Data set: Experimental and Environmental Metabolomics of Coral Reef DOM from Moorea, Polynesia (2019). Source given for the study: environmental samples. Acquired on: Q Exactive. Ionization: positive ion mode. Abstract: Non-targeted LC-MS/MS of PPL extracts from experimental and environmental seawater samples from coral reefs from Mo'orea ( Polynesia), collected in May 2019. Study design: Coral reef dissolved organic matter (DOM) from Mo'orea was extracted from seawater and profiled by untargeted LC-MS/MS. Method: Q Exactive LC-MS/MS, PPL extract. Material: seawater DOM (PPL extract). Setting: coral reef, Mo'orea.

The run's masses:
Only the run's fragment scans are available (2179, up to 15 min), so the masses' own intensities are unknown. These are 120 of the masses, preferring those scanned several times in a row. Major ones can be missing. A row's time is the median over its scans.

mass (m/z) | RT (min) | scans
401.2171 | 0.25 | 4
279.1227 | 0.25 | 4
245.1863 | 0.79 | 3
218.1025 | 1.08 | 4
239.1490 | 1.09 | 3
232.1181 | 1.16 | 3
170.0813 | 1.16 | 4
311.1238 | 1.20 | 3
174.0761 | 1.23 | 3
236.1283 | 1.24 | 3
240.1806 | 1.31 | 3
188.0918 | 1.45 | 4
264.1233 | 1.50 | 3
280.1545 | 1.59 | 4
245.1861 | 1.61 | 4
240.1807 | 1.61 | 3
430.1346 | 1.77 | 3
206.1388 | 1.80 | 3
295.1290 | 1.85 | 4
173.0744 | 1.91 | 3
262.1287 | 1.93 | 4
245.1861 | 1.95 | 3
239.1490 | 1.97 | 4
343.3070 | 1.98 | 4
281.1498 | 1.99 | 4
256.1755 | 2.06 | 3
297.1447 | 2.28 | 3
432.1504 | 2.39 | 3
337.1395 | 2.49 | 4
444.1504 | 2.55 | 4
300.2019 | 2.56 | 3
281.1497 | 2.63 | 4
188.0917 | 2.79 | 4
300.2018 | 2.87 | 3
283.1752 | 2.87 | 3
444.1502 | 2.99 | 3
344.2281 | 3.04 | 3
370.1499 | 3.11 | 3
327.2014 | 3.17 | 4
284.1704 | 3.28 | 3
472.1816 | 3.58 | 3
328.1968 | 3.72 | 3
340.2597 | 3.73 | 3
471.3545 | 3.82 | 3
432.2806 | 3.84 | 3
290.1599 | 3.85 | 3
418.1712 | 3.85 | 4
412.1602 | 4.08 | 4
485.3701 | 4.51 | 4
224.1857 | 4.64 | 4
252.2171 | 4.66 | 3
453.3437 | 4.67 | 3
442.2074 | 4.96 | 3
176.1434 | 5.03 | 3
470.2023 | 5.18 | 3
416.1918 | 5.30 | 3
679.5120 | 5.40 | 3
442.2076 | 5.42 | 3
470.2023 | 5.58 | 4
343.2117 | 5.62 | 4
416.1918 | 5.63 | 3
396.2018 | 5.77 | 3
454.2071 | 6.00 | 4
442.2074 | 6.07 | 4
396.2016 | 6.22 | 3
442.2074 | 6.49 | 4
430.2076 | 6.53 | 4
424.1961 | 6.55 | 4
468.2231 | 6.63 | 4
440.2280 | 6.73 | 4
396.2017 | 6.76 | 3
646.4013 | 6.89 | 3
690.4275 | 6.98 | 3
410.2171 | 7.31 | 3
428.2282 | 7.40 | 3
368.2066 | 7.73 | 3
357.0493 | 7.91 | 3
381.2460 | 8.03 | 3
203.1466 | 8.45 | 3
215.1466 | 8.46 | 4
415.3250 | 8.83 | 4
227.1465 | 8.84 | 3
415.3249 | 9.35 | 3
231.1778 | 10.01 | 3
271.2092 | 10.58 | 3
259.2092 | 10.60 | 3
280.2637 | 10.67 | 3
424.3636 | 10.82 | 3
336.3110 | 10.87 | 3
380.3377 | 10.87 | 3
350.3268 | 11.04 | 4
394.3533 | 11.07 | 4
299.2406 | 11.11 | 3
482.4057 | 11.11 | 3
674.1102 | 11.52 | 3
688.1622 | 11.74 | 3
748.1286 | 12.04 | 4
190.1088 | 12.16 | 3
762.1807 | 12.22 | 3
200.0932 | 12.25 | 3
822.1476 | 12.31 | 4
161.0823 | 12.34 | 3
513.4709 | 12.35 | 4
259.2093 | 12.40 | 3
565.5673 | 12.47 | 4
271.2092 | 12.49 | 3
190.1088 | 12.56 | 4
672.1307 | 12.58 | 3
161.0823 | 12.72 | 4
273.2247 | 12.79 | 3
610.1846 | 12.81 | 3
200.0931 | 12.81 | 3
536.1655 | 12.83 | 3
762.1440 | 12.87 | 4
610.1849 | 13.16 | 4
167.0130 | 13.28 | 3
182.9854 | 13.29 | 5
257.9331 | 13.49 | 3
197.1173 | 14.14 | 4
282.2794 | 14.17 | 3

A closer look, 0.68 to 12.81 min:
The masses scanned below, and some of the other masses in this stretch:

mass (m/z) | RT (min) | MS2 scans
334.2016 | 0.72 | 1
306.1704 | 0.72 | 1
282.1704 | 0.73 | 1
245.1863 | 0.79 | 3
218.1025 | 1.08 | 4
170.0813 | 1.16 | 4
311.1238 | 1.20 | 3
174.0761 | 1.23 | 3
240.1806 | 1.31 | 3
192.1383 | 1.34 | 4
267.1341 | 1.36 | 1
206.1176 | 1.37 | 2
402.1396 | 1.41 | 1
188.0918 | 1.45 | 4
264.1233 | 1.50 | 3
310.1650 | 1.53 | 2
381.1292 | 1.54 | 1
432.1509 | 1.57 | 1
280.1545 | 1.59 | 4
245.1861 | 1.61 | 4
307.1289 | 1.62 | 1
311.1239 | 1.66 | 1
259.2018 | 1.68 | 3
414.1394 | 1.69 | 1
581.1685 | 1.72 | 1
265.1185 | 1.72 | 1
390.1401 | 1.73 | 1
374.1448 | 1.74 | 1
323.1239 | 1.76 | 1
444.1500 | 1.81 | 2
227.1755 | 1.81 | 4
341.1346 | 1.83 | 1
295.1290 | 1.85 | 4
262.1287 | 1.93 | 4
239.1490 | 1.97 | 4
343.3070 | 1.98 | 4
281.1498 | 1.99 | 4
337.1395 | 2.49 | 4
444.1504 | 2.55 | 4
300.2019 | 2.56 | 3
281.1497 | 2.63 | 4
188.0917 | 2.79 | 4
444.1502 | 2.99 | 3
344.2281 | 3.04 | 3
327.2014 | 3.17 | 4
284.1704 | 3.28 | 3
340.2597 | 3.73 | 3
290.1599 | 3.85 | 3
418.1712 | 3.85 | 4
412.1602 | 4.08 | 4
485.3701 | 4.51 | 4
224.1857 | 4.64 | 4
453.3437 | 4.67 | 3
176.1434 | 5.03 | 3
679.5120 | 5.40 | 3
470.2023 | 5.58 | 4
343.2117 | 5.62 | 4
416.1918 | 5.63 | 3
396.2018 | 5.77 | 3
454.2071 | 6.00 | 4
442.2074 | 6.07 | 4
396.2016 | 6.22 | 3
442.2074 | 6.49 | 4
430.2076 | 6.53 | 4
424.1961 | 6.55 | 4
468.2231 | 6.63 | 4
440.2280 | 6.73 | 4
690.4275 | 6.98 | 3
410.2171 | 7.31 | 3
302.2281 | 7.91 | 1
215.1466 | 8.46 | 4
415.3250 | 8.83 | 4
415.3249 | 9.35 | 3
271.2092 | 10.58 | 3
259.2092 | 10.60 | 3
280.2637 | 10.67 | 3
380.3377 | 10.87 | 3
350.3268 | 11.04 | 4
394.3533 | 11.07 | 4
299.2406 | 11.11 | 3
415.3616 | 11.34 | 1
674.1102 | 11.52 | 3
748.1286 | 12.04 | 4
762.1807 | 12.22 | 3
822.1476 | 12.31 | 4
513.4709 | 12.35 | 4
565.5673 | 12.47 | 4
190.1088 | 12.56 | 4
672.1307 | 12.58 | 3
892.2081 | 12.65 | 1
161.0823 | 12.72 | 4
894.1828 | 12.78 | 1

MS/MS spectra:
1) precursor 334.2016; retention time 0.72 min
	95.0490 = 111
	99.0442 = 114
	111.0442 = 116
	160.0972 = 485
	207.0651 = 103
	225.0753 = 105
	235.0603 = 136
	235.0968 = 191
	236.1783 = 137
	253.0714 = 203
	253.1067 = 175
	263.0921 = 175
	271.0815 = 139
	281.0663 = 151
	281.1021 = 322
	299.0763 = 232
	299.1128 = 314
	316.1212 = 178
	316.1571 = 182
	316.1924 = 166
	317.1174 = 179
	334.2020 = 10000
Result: Tentative composition C19H28NO4+. A better scan would help confirm this.

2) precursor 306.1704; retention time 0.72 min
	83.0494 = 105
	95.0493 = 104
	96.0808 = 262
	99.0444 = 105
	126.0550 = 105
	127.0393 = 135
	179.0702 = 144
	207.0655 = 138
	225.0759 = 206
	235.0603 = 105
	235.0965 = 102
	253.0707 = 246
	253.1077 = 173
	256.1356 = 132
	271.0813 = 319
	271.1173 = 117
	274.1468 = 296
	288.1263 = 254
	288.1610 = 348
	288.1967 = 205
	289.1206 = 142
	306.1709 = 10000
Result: Composition C17H24NO4+; not identified further.

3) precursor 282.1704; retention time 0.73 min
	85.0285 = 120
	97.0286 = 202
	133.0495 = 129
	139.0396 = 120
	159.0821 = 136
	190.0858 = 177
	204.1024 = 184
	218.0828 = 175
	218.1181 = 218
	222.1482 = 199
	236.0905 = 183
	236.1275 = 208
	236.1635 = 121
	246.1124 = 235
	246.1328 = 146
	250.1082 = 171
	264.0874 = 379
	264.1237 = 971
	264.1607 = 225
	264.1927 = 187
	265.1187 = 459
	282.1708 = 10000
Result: Composition C15H24NO4+; not identified further. A better scan would help confirm this.

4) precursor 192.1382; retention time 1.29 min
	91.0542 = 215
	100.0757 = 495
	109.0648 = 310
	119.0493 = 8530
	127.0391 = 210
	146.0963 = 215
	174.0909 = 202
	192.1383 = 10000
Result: Composition C12H18NO+; not identified further. Likely class: Benzene and substituted derivatives.
Peaks:
100.0757 C5H10NO+ loss of C7H8
119.0493 C8H7O+ loss of C4H11N
192.1383 C12H18NO+ (precursor)

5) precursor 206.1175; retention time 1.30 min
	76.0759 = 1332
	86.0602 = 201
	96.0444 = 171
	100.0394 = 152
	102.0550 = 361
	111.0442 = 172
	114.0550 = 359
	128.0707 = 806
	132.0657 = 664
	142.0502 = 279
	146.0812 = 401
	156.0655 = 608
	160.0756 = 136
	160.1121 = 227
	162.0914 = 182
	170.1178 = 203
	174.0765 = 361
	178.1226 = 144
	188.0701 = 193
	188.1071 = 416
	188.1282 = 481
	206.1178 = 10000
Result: Composition C12H16NO2+; not identified further.
Peaks:
76.0759 C3H10NO+
86.0602 C4H8NO+
96.0444 C5H6NO+
100.0394 C4H6NO2+
102.0550 C4H8NO2+
111.0442 C6H7O2+ loss of C6H9N
114.0550 C5H8NO2+ loss of C7H8
128.0707 C6H10NO2+ loss of C6H6
160.0756 C10H10NO+ loss of C2H6O
160.1121 C11H14N+ loss of CH2O2
162.0914 C10H12NO+ loss of C2H4O
178.1226 C11H16NO+ loss of CO
188.1071 C12H14NO+ loss of H2O
206.1178 C12H16NO2+ (precursor)

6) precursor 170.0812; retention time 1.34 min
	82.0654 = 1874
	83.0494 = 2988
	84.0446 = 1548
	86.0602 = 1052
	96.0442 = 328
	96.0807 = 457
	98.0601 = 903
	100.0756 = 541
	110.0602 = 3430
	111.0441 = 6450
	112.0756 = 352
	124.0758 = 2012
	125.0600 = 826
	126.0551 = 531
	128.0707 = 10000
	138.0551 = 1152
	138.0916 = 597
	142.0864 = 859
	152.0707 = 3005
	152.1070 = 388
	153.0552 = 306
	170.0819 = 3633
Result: Composition C8H12NO3+; not identified further.
Peaks:
82.0654 C5H8N+ loss of C3H4O3
83.0494 C5H7O+ loss of C3H5NO2
84.0446 C4H6NO+ loss of C4H6O2
86.0602 C4H8NO+ loss of C4H4O2
96.0807 C6H10N+ loss of C2H2O3
98.0601 C5H8NO+ loss of C3H4O2
100.0756 C5H10NO+ loss of C3H2O2
110.0602 C6H8NO+ loss of C2H4O2
111.0441 C6H7O2+ loss of C2H5NO
124.0758 C7H10NO+ loss of CH2O2
125.0600 C7H9O2+ loss of CH3NO
126.0551 C6H8NO2+ loss of C2H4O
128.0707 C6H10NO2+ loss of C2H2O
138.0551 C7H8NO2+ loss of CH4O
142.0864 C7H12NO2+ loss of CO
152.0707 C8H10NO2+ loss of H2O
170.0819 C8H12NO3+ (precursor)

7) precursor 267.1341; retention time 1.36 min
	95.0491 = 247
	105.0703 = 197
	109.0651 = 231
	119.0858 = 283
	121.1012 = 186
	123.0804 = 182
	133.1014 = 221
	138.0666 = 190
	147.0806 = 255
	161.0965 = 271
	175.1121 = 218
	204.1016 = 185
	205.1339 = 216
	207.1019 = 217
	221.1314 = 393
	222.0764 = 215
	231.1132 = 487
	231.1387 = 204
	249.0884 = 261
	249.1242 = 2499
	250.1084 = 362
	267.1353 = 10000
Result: Composition C13H19N2O4+; not identified further.
Peaks:
95.0491 C6H7O+
105.0703 C8H9+
109.0651 C7H9O+
119.0858 C9H11+
121.1012 C9H13+
123.0804 C8H11O+
133.1014 C10H13+
147.0806 C10H11O+
161.0965 C11H13O+
175.1121 C12H15O+ loss of CH4N2O3
204.1016 C12H14NO2+ loss of CH5NO2
205.1339 C12H17N2O+ loss of CH2O3
207.1019 C12H15O3+ loss of CH4N2O
222.0764 C11H12NO4+ loss of C2H7N
231.1132 C13H15N2O2+ loss of 2 H2O
249.1242 C13H17N2O3+ loss of H2O
250.1084 C13H16NO4+ loss of NH3
267.1353 C13H19N2O4+ (precursor)

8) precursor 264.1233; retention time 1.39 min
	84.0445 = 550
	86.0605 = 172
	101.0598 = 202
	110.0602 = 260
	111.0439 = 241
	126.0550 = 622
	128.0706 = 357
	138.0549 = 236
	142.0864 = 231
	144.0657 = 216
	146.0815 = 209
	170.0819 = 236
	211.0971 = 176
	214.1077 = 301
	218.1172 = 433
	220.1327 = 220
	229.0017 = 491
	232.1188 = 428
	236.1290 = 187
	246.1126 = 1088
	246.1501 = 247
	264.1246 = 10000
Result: Composition C14H18NO4+; not identified further.
Peaks:
84.0445 C4H6NO+
86.0605 C4H8NO+
101.0598 C5H9O2+
110.0602 C6H8NO+
111.0439 C6H7O2+
126.0550 C6H8NO2+
128.0706 C6H10NO2+
138.0549 C7H8NO2+
142.0864 C7H12NO2+
144.0657 C6H10NO3+
146.0815 C6H12NO3+
170.0819 C8H12NO3+ loss of C6H6O
211.0971 C11H15O4+ loss of C3H3N
214.1077 C10H16NO4+ loss of C4H2
218.1172 C13H16NO2+ loss of CH2O2
220.1327 C13H18NO2+ loss of CO2
236.1290 C13H18NO3+ loss of CO
246.1126 C14H16NO3+ loss of H2O
264.1246 C14H18NO4+ (precursor)

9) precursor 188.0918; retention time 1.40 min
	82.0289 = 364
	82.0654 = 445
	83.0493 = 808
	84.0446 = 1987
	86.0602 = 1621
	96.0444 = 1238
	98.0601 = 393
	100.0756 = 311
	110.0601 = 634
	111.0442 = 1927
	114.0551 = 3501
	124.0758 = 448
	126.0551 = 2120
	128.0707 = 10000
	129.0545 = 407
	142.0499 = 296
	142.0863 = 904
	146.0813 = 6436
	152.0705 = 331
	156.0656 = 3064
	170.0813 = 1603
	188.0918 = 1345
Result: Composition C8H14NO4+; not identified further. Likely class: Organooxygen compounds.
Peaks:
82.0654 C5H8N+
83.0493 C5H7O+
84.0446 C4H6NO+
86.0602 C4H8NO+
96.0444 C5H6NO+ loss of C3H8O3
110.0601 C6H8NO+ loss of C2H6O3
111.0442 C6H7O2+ loss of C2H7NO2
114.0551 C5H8NO2+ loss of C3H6O2
124.0758 C7H10NO+ loss of CH2O2 + H2O
126.0551 C6H8NO2+ loss of C2H6O2
128.0707 C6H10NO2+ loss of C2H4O2
129.0545 C6H9O3+ loss of C2H5NO
142.0863 C7H12NO2+ loss of CH2O2
146.0813 C6H12NO3+ loss of C2H2O
156.0656 C7H10NO3+ loss of CH4O
170.0813 C8H12NO3+ loss of H2O
188.0918 C8H14NO4+ (precursor)

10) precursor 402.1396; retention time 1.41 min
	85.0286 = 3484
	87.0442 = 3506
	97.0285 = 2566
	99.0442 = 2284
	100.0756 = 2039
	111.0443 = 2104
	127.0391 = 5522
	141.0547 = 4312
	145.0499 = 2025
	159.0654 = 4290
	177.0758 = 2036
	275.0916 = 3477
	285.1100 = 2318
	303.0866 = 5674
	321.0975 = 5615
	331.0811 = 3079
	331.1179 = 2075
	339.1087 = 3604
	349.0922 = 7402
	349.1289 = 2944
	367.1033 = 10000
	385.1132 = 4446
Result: Composition C17H24NO10+; not identified further.
Peaks:
85.0286 C4H5O2+
87.0442 C4H7O2+
97.0285 C5H5O2+
99.0442 C5H7O2+
111.0443 C6H7O2+
127.0391 C6H7O3+
141.0547 C7H9O3+
145.0499 C6H9O4+
159.0654 C7H11O4+
177.0758 C7H13O5+
275.0916 C15H15O5+
303.0866 C16H15O6+
321.0975 C16H17O7+
331.0811 C17H15O7+
339.1087 C16H19O8+ loss of CH5NO2
349.0922 C17H17O8+ loss of 2 H2O + NH3
367.1033 C17H19O9+ loss of H2O + NH3
385.1132 C17H21O10+ loss of NH3

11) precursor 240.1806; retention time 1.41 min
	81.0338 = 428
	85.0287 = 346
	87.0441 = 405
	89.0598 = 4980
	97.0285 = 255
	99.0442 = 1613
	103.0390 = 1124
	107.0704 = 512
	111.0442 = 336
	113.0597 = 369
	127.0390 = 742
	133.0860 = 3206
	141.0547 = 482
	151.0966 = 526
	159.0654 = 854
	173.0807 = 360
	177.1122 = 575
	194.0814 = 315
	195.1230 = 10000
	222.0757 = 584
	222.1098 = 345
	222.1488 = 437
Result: Likely formula C10H22O5 ([M+NH4]+, ion C10H26NO5+). Likely class: Organooxygen compounds.
Chance of each structure for C10H22O5 [M+NH4]+:
0.43 3,6,9,12-Tetraoxatetradecan-1-ol, CCOCCOCCOCCOCCO
0.57 other
Peaks:
81.0338 C5H5O+
87.0441 C4H7O2+
89.0598 C4H9O2+
99.0442 C5H7O2+
103.0390 C4H7O3+
107.0704 C4H11O3+
151.0966 C6H15O4+ loss of C4H11NO
177.1122 C8H17O4+
195.1230 C8H19O5+ loss of C2H7N

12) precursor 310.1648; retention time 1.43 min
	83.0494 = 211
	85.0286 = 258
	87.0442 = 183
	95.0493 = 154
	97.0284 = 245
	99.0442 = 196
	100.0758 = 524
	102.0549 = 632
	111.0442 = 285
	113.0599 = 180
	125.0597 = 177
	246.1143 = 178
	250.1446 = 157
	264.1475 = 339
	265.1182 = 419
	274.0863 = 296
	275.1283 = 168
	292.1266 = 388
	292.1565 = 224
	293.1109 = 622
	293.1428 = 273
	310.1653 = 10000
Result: Composition C16H24NO5+; not identified further. Another ion of the same compound would help confirm this.
Peaks:
83.0494 C5H7O+
85.0286 C4H5O2+
87.0442 C4H7O2+
95.0493 C6H7O+
97.0284 C5H5O2+
99.0442 C5H7O2+
100.0758 C5H10NO+
102.0549 C4H8NO2+
111.0442 C6H7O2+
113.0599 C6H9O2+
125.0597 C7H9O2+
250.1446 C14H20NO3+ loss of C2H4O2
275.1283 C16H19O4+ loss of H2O + NH3
310.1653 C16H24NO5+ (precursor)

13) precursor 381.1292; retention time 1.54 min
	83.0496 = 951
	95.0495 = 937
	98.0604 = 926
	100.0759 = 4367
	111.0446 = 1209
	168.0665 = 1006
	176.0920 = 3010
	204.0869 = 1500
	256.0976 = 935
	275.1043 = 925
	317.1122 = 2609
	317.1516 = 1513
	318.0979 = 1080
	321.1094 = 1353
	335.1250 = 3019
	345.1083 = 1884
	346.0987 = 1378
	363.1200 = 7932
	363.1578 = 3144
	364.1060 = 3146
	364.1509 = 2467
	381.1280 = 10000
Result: Composition C17H21N2O8+; not identified further.
Peaks:
83.0496 C5H7O+
95.0495 C6H7O+
98.0604 C5H8NO+
100.0759 C5H10NO+
111.0446 C6H7O2+
168.0665 C8H10NO3+
176.0920 C7H14NO4+
204.0869 C8H14NO5+
256.0976 C15H14NO3+
318.0979 C16H16NO6+ loss of CH5NO2
321.1094 C15H17N2O6+ loss of C2H4O2
335.1250 C16H19N2O6+ loss of CH2O2
345.1083 C17H17N2O6+ loss of 2 H2O
363.1200 C17H19N2O7+ loss of H2O
381.1280 C17H21N2O8+ (precursor)

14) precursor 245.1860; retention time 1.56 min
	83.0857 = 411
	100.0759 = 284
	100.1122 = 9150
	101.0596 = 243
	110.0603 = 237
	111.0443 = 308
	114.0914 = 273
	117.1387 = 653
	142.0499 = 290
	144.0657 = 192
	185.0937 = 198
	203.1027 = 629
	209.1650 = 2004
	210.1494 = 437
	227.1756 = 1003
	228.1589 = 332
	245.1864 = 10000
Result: Likely formula C12H24N2O3 ([M+H]+, ion C12H25N2O3+).
Chance of each structure for C12H24N2O3 [M+H]+:
0.22 6-(6-aminohexylamino)-6-oxohexanoic acid, NCCCCCCNC(=O)CCCCC(=O)O (in silico)
0.78 other
Peaks:
83.0857 C6H11+
100.1122 C6H14N+
117.1387 C6H17N2+
209.1650 C12H21N2O+ loss of 2 H2O
210.1494 C12H20NO2+ loss of H2O + NH3
227.1756 C12H23N2O2+ loss of H2O
245.1864 C12H25N2O3+ (precursor)

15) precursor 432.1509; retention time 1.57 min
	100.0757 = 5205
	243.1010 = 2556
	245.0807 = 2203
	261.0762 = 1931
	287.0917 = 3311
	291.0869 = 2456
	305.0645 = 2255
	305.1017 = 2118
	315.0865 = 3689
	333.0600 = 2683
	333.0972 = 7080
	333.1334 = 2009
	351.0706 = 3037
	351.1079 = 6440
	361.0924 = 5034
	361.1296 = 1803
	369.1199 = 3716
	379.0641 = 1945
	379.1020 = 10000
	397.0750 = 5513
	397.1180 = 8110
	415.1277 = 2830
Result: Composition C18H26NO11+; not identified further.
Peaks:
243.1010 C15H15O3+
287.0917 C16H15O5+
291.0869 C15H15O6+
305.1017 C16H17O6+
315.0865 C17H15O6+
333.0600 C16H13O8+
333.0972 C17H17O7+
351.0706 C16H15O9+
351.1079 C17H19O8+
361.0924 C18H17O8+
379.1020 C18H19O9+ loss of 2 H2O + NH3

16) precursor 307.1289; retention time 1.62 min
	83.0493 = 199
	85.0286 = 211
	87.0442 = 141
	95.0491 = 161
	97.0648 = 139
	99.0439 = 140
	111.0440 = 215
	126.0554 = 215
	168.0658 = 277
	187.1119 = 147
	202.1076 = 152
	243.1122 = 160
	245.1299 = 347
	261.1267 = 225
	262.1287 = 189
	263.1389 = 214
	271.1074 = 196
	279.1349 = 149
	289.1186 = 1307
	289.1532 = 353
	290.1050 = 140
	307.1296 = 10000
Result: Composition C15H19N2O5+; not identified further.
Peaks:
83.0493 C5H7O+
85.0286 C4H5O2+
87.0442 C4H7O2+
95.0491 C6H7O+
97.0648 C6H9O+
99.0439 C5H7O2+
111.0440 C6H7O2+
126.0554 C6H8NO2+
168.0658 C8H10NO3+
187.1119 C13H15O+
202.1076 C9H16NO4+
243.1122 C14H15N2O2+ loss of CH2O2 + H2O
263.1389 C14H19N2O3+ loss of CO2
271.1074 C15H15N2O3+ loss of 2 H2O
279.1349 C14H19N2O4+ loss of CO
289.1186 C15H17N2O4+ loss of H2O
307.1296 C15H19N2O5+ (precursor)

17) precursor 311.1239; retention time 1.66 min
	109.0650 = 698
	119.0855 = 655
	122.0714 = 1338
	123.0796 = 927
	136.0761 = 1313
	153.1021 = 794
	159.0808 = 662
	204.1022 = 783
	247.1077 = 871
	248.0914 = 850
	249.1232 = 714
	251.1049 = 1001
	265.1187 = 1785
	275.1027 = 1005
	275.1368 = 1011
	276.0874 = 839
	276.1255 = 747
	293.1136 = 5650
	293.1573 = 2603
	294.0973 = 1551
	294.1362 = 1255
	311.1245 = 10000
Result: Composition C14H19N2O6+; not identified further.
Peaks:
109.0650 C7H9O+
119.0855 C9H11+
136.0761 C8H10NO+
153.1021 C8H13N2O+
159.0808 C11H11O+
204.1022 C12H14NO2+
247.1077 C13H15N2O3+ loss of CH2O2 + H2O
248.0914 C13H14NO4+ loss of CH5NO2
249.1232 C13H17N2O3+ loss of CH2O3
265.1187 C13H17N2O4+ loss of CH2O2
275.1027 C14H15N2O4+ loss of 2 H2O
276.0874 C14H14NO5+ loss of H2O + NH3
293.1136 C14H17N2O5+ loss of H2O
294.0973 C14H16NO6+ loss of NH3
311.1245 C14H19N2O6+ (precursor)

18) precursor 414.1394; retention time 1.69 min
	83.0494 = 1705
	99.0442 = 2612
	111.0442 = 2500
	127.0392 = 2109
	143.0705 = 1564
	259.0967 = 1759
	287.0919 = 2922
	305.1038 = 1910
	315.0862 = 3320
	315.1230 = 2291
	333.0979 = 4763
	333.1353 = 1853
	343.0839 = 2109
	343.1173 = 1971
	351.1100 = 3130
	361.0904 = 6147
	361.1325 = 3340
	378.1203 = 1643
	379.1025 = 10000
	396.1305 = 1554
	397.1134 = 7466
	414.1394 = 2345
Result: Likely formula C18H20O10 ([M+NH4]+, ion C18H24NO10+).
Peaks:
83.0494 C5H7O+
99.0442 C5H7O2+
111.0442 C6H7O2+
127.0392 C6H7O3+
143.0705 C7H11O3+
259.0967 C15H15O4+
287.0919 C16H15O5+
315.0862 C17H15O6+
333.0979 C17H17O7+
379.1025 C18H19O9+ loss of H2O + NH3
396.1305 C18H22NO9+ loss of H2O
397.1134 C18H21O10+ loss of NH3
414.1394 C18H24NO10+ (precursor)

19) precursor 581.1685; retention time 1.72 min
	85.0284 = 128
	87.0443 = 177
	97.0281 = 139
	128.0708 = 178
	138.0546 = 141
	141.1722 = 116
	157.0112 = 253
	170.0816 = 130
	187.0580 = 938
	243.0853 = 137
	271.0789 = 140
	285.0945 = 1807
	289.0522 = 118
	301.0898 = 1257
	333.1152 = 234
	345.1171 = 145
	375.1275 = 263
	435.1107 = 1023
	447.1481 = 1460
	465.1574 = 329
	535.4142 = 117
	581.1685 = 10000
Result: Likely formula C21H34O17 ([M+Na]+, ion C21H34NaO17+).
Peaks:
85.0284 C4H5O2+
87.0443 C4H7O2+
97.0281 C5H5O2+
157.0112 C4H6NaO5+
187.0580 C6H12NaO5+
271.0789 C10H16NaO7+
285.0945 C11H18NaO7+
301.0898 C11H18NaO8+
333.1152 C12H22NaO9+
345.1171 C13H22NaO9+
375.1275 C14H24NaO10+
435.1107 C15H24NaO13+
447.1481 C17H28NaO12+
465.1574 C17H30NaO13+
581.1685 C21H34NaO17+ (precursor)

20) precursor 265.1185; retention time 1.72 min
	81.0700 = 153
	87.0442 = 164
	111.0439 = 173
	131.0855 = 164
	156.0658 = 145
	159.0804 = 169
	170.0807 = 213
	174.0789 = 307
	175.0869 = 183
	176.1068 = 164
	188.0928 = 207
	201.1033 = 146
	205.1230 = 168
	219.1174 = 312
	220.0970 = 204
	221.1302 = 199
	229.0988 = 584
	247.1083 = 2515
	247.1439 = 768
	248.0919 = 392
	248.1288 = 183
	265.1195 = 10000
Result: Composition C13H17N2O4+; not identified further.
Peaks:
81.0700 C6H9+
87.0442 C4H7O2+
111.0439 C6H7O2+
131.0855 C10H11+
156.0658 C7H10NO3+
159.0804 C11H11O+
170.0807 C8H12NO3+ loss of C5H5NO
174.0789 C10H10N2O+•
175.0869 C10H11N2O+ loss of C3H6O3
176.1068 C11H14NO+ loss of C2H3NO3
188.0928 C8H14NO4+ loss of C5H3N
201.1033 C12H13N2O+ loss of CH2O2 + H2O
220.0970 C12H14NO3+ loss of CH3NO
247.1083 C13H15N2O3+ loss of H2O
248.0919 C13H14NO4+ loss of NH3
265.1195 C13H17N2O4+ (precursor)

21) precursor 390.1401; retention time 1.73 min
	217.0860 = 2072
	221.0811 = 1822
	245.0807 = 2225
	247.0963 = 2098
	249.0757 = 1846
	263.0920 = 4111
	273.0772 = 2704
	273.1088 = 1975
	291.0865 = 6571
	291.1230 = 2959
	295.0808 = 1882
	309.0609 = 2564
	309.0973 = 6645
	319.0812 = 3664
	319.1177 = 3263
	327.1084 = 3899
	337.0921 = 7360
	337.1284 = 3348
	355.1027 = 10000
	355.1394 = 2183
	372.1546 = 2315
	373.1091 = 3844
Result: Likely formula C16H20O10 ([M+NH4]+, ion C16H24NO10+).
Peaks:
217.0860 C13H13O3+
221.0811 C12H13O4+
245.0807 C14H13O4+
247.0963 C14H15O4+
249.0757 C13H13O5+
263.0920 C14H15O5+
291.0865 C15H15O6+
295.0808 C14H15O7+
309.0609 C14H13O8+
309.0973 C15H17O7+
319.0812 C16H15O7+
327.1084 C15H19O8+ loss of CH5NO2
337.0921 C16H17O8+ loss of 2 H2O + NH3
355.1027 C16H19O9+ loss of H2O + NH3

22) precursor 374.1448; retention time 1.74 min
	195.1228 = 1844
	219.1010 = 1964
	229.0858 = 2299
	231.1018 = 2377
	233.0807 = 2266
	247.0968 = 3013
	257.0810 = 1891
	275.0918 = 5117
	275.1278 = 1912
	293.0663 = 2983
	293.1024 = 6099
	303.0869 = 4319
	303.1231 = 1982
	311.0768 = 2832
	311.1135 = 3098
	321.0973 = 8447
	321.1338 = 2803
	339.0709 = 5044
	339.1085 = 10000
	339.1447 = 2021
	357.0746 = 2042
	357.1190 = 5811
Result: Likely formula C16H20O9 ([M+NH4]+, ion C16H24NO9+).
Peaks:
195.1228 C8H19O5+
219.1010 C13H15O3+
229.0858 C14H13O3+
231.1018 C14H15O3+
233.0807 C13H13O4+
247.0968 C14H15O4+
257.0810 C15H13O4+
275.0918 C15H15O5+
293.0663 C14H13O7+
293.1024 C15H17O6+
303.0869 C16H15O6+
311.0768 C14H15O8+
311.1135 C15H19O7+ loss of CH5NO2
321.0973 C16H17O7+ loss of 2 H2O + NH3
339.1085 C16H19O8+ loss of H2O + NH3
357.1190 C16H21O9+ loss of NH3

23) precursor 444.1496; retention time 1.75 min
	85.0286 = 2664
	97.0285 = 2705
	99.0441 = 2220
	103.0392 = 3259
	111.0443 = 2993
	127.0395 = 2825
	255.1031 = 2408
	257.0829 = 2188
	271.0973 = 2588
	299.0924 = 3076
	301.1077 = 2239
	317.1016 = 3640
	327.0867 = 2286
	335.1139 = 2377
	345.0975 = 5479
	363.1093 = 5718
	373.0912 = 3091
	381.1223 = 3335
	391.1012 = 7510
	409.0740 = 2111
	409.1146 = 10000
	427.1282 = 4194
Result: Likely formula C19H22O11 ([M+NH4]+, ion C19H26NO11+).
Peaks:
85.0286 C4H5O2+
97.0285 C5H5O2+
99.0441 C5H7O2+
103.0392 C4H7O3+
111.0443 C6H7O2+
127.0395 C6H7O3+
271.0973 C16H15O4+
299.0924 C17H15O5+
301.1077 C17H17O5+
317.1016 C17H17O6+
327.0867 C18H15O6+
335.1139 C17H19O7+
345.0975 C18H17O7+
373.0912 C19H17O8+
409.1146 C19H21O10+ loss of H2O + NH3

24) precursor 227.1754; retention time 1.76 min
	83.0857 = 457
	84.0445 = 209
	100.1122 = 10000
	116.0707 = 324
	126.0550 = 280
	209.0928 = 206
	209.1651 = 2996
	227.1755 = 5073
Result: Composition C12H23N2O2+; not identified further.
Peaks:
83.0857 C6H11+
100.1122 C6H14N+
209.1651 C12H21N2O+ loss of H2O
227.1755 C12H23N2O2+ (precursor)

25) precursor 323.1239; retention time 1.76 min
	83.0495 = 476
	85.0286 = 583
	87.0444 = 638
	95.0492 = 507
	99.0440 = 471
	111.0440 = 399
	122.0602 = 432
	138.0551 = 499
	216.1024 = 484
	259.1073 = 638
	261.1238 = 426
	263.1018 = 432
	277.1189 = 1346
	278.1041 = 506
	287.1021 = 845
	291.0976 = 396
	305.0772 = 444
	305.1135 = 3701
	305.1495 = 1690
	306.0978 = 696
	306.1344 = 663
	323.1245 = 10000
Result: Composition C15H19N2O6+; not identified further.
Peaks:
83.0495 C5H7O+
85.0286 C4H5O2+
87.0444 C4H7O2+
95.0492 C6H7O+
99.0440 C5H7O2+
111.0440 C6H7O2+
122.0602 C7H8NO+
138.0551 C7H8NO2+
216.1024 C13H14NO2+
259.1073 C14H15N2O3+ loss of CH2O2 + H2O
261.1238 C14H17N2O3+ loss of CH2O3
277.1189 C14H17N2O4+ loss of CH2O2
287.1021 C15H15N2O4+ loss of 2 H2O
291.0976 C14H15N2O5+ loss of CH4O
305.1135 C15H17N2O5+ loss of H2O
306.0978 C15H16NO6+ loss of NH3
323.1245 C15H19N2O6+ (precursor)

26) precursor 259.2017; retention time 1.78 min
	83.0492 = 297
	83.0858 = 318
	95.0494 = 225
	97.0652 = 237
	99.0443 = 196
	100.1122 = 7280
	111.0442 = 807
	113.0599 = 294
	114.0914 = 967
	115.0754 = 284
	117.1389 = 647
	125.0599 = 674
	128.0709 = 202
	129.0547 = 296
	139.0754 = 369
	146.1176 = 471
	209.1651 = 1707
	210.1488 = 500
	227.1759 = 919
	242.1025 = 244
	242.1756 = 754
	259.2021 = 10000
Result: Likely formula C13H26N2O3 ([M+H]+, ion C13H27N2O3+). Likely class: Fatty Acyls.
Chance of each structure for C13H26N2O3 [M+H]+:
0.45 methyl 6-(6-aminohexylamino)-6-oxohexanoate, COC(=O)CCCCC(=O)NCCCCCCN
0.18 7-(6-aminohexylamino)-7-oxoheptanoic acid, NCCCCCCNC(=O)CCCCCC(=O)O
0.37 other
Peaks:
83.0492 C5H7O+
83.0858 C6H11+
100.1122 C6H14N+
111.0442 C6H7O2+
113.0599 C6H9O2+
114.0914 C6H12NO+
117.1389 C6H17N2+
125.0599 C7H9O2+
129.0547 C6H9O3+
139.0754 C8H11O2+
146.1176 C7H16NO2+
209.1651 C12H21N2O+
210.1488 C12H20NO2+
227.1759 C12H23N2O2+ loss of CH4O
242.1756 C13H24NO3+ loss of NH3
259.2021 C13H27N2O3+ (precursor)

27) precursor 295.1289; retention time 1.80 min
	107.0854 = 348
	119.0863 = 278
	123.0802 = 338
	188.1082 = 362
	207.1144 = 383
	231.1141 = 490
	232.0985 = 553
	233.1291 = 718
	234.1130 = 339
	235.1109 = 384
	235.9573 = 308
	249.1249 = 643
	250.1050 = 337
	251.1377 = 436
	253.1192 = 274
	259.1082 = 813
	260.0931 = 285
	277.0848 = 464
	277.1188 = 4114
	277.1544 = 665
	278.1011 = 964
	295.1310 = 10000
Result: Composition C14H19N2O5+; not identified further.
Peaks:
107.0854 C8H11+
119.0863 C9H11+
123.0802 C8H11O+
188.1082 C12H14NO+
233.1291 C13H17N2O2+ loss of CH2O3
234.1130 C13H16NO3+ loss of CH3NO2
253.1192 C12H17N2O4+ loss of C2H2O
259.1082 C14H15N2O3+ loss of 2 H2O
277.1188 C14H17N2O4+ loss of H2O
295.1310 C14H19N2O5+ (precursor)

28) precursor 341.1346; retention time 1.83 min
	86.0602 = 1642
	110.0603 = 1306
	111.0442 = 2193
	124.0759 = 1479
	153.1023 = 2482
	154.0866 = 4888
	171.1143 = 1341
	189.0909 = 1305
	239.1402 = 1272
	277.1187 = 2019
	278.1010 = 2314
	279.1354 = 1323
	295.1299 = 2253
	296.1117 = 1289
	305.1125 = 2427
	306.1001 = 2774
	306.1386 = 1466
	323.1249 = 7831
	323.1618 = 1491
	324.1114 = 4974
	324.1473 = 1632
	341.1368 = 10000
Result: Composition C15H21N2O7+; not identified further.
Peaks:
86.0602 C4H8NO+
110.0603 C6H8NO+
111.0442 C6H7O2+
124.0759 C7H10NO+
153.1023 C8H13N2O+
154.0866 C8H12NO2+
189.0909 C12H13O2+
239.1402 C12H19N2O3+
277.1187 C14H17N2O4+ loss of CH2O2 + H2O
295.1299 C14H19N2O5+ loss of CH2O2
323.1249 C15H19N2O6+ loss of H2O
341.1368 C15H21N2O7+ (precursor)

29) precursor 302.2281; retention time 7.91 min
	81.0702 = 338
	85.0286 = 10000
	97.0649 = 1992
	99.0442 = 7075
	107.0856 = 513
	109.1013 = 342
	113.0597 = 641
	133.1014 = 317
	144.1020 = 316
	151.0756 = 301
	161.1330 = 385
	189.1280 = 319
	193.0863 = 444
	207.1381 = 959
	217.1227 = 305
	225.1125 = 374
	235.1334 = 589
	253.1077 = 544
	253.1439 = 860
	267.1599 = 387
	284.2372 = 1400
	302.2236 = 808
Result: Low-mass fragments fit 99.0442 C5H7O2+, 97.0649 C6H9O+, 85.0286 C4H5O2+.

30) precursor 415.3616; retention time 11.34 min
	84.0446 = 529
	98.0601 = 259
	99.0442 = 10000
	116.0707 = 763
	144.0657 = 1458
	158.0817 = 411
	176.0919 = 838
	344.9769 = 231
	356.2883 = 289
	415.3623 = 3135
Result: Tentative composition C24H48NO4+. What was isolated is the M+1 isotope of that ion.

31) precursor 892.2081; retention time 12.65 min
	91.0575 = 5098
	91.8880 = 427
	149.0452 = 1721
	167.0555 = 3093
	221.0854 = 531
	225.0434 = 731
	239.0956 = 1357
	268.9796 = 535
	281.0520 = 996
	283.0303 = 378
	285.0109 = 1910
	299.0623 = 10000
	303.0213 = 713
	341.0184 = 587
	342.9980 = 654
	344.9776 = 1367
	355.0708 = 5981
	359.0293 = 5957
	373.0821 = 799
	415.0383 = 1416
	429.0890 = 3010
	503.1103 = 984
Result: Likely siloxane background ion.

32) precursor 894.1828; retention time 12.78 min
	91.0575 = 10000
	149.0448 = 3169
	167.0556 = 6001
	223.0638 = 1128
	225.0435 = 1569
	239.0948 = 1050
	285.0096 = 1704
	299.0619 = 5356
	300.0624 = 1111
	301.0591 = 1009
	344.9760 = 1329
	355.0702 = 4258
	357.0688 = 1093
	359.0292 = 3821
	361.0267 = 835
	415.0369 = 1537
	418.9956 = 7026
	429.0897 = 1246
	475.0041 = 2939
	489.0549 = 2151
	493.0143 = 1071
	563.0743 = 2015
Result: Likely siloxane background ion.

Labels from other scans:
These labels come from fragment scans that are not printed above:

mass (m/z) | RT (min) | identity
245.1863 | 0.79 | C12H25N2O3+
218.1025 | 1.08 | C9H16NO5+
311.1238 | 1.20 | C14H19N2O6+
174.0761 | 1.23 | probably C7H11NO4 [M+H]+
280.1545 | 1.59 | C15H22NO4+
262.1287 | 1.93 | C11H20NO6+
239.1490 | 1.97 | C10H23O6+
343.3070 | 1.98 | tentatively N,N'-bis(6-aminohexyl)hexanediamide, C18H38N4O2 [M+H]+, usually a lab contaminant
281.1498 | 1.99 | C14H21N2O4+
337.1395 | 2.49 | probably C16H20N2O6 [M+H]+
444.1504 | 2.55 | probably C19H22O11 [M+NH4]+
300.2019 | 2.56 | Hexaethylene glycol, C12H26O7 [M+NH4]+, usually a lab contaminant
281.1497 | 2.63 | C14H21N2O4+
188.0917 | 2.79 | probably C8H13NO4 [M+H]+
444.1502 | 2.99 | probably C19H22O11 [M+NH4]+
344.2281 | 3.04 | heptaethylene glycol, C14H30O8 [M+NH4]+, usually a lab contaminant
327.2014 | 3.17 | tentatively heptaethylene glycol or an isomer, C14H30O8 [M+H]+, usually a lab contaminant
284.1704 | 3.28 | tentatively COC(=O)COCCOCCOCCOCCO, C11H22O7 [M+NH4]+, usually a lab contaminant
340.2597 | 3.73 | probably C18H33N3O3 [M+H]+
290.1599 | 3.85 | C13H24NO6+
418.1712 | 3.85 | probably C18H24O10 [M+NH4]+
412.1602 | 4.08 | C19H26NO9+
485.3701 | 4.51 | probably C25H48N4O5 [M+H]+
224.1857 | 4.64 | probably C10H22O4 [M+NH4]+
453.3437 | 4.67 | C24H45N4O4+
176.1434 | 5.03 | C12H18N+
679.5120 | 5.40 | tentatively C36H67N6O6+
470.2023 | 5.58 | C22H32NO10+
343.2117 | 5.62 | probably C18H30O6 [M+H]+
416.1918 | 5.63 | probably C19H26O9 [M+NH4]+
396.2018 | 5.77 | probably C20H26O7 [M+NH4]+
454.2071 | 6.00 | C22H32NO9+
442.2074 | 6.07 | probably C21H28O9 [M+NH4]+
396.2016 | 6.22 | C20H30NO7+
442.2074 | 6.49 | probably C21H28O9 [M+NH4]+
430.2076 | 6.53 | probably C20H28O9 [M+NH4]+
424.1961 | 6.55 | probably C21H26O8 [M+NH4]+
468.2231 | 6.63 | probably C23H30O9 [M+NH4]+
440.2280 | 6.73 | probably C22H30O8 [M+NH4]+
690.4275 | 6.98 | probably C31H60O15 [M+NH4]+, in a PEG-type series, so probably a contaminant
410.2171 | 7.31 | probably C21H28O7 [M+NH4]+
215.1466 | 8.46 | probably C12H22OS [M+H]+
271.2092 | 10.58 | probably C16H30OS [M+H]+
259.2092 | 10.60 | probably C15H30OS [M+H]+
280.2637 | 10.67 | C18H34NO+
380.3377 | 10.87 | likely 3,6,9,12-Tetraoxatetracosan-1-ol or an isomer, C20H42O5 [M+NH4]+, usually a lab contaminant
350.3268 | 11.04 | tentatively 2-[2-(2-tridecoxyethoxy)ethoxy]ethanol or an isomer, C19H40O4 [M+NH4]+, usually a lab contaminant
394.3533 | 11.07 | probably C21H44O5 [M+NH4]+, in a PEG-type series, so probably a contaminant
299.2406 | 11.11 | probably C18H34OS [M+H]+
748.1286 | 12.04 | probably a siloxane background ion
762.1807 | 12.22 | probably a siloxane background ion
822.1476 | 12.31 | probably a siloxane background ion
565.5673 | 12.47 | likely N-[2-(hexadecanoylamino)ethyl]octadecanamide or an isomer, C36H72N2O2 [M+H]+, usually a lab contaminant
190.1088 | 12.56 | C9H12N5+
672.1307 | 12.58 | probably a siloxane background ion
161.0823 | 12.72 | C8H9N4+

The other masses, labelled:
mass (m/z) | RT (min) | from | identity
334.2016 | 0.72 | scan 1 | tentatively C19H28NO4+
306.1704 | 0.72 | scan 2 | probably C17H24NO4+
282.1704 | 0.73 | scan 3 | probably C15H24NO4+
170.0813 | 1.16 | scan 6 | C8H12NO3+
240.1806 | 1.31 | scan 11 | probably C10H22O5 [M+NH4]+
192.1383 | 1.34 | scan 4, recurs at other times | C12H18NO+ (perhaps background, or a peak's tail)
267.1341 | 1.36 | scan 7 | C13H19N2O4+
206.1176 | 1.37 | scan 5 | C12H16NO2+
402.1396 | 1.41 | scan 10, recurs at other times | C17H24NO10+ (perhaps background, or a peak's tail)
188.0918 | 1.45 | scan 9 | C8H14NO4+
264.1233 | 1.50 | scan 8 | C14H18NO4+
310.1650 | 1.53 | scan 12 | probably C16H24NO5+
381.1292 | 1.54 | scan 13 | C17H21N2O8+
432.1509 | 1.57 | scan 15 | C18H26NO11+
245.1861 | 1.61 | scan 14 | probably C12H24N2O3 [M+H]+
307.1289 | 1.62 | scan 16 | C15H19N2O5+
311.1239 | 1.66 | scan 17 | C14H19N2O6+
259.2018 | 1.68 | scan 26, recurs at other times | probably C13H26N2O3 [M+H]+ (perhaps background, or a peak's tail)
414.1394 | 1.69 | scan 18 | probably C18H20O10 [M+NH4]+
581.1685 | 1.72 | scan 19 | probably C21H34O17 [M+Na]+
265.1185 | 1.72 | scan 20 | C13H17N2O4+
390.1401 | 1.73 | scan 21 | probably C16H20O10 [M+NH4]+
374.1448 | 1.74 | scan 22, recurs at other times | probably C16H20O9 [M+NH4]+ (perhaps background, or a peak's tail)
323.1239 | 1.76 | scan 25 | C15H19N2O6+
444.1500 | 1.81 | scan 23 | probably C19H22O11 [M+NH4]+
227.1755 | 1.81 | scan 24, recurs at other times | C12H23N2O2+ (perhaps background, or a peak's tail)
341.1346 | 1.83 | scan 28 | C15H21N2O7+
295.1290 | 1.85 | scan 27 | C14H19N2O5+
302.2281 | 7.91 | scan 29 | unknown
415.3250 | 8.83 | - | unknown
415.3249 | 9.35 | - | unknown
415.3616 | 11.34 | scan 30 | perhaps an isotope peak of C24H48NO4+
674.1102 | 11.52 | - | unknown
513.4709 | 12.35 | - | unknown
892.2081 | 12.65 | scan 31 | probably a siloxane background ion
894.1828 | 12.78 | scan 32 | probably a siloxane background ion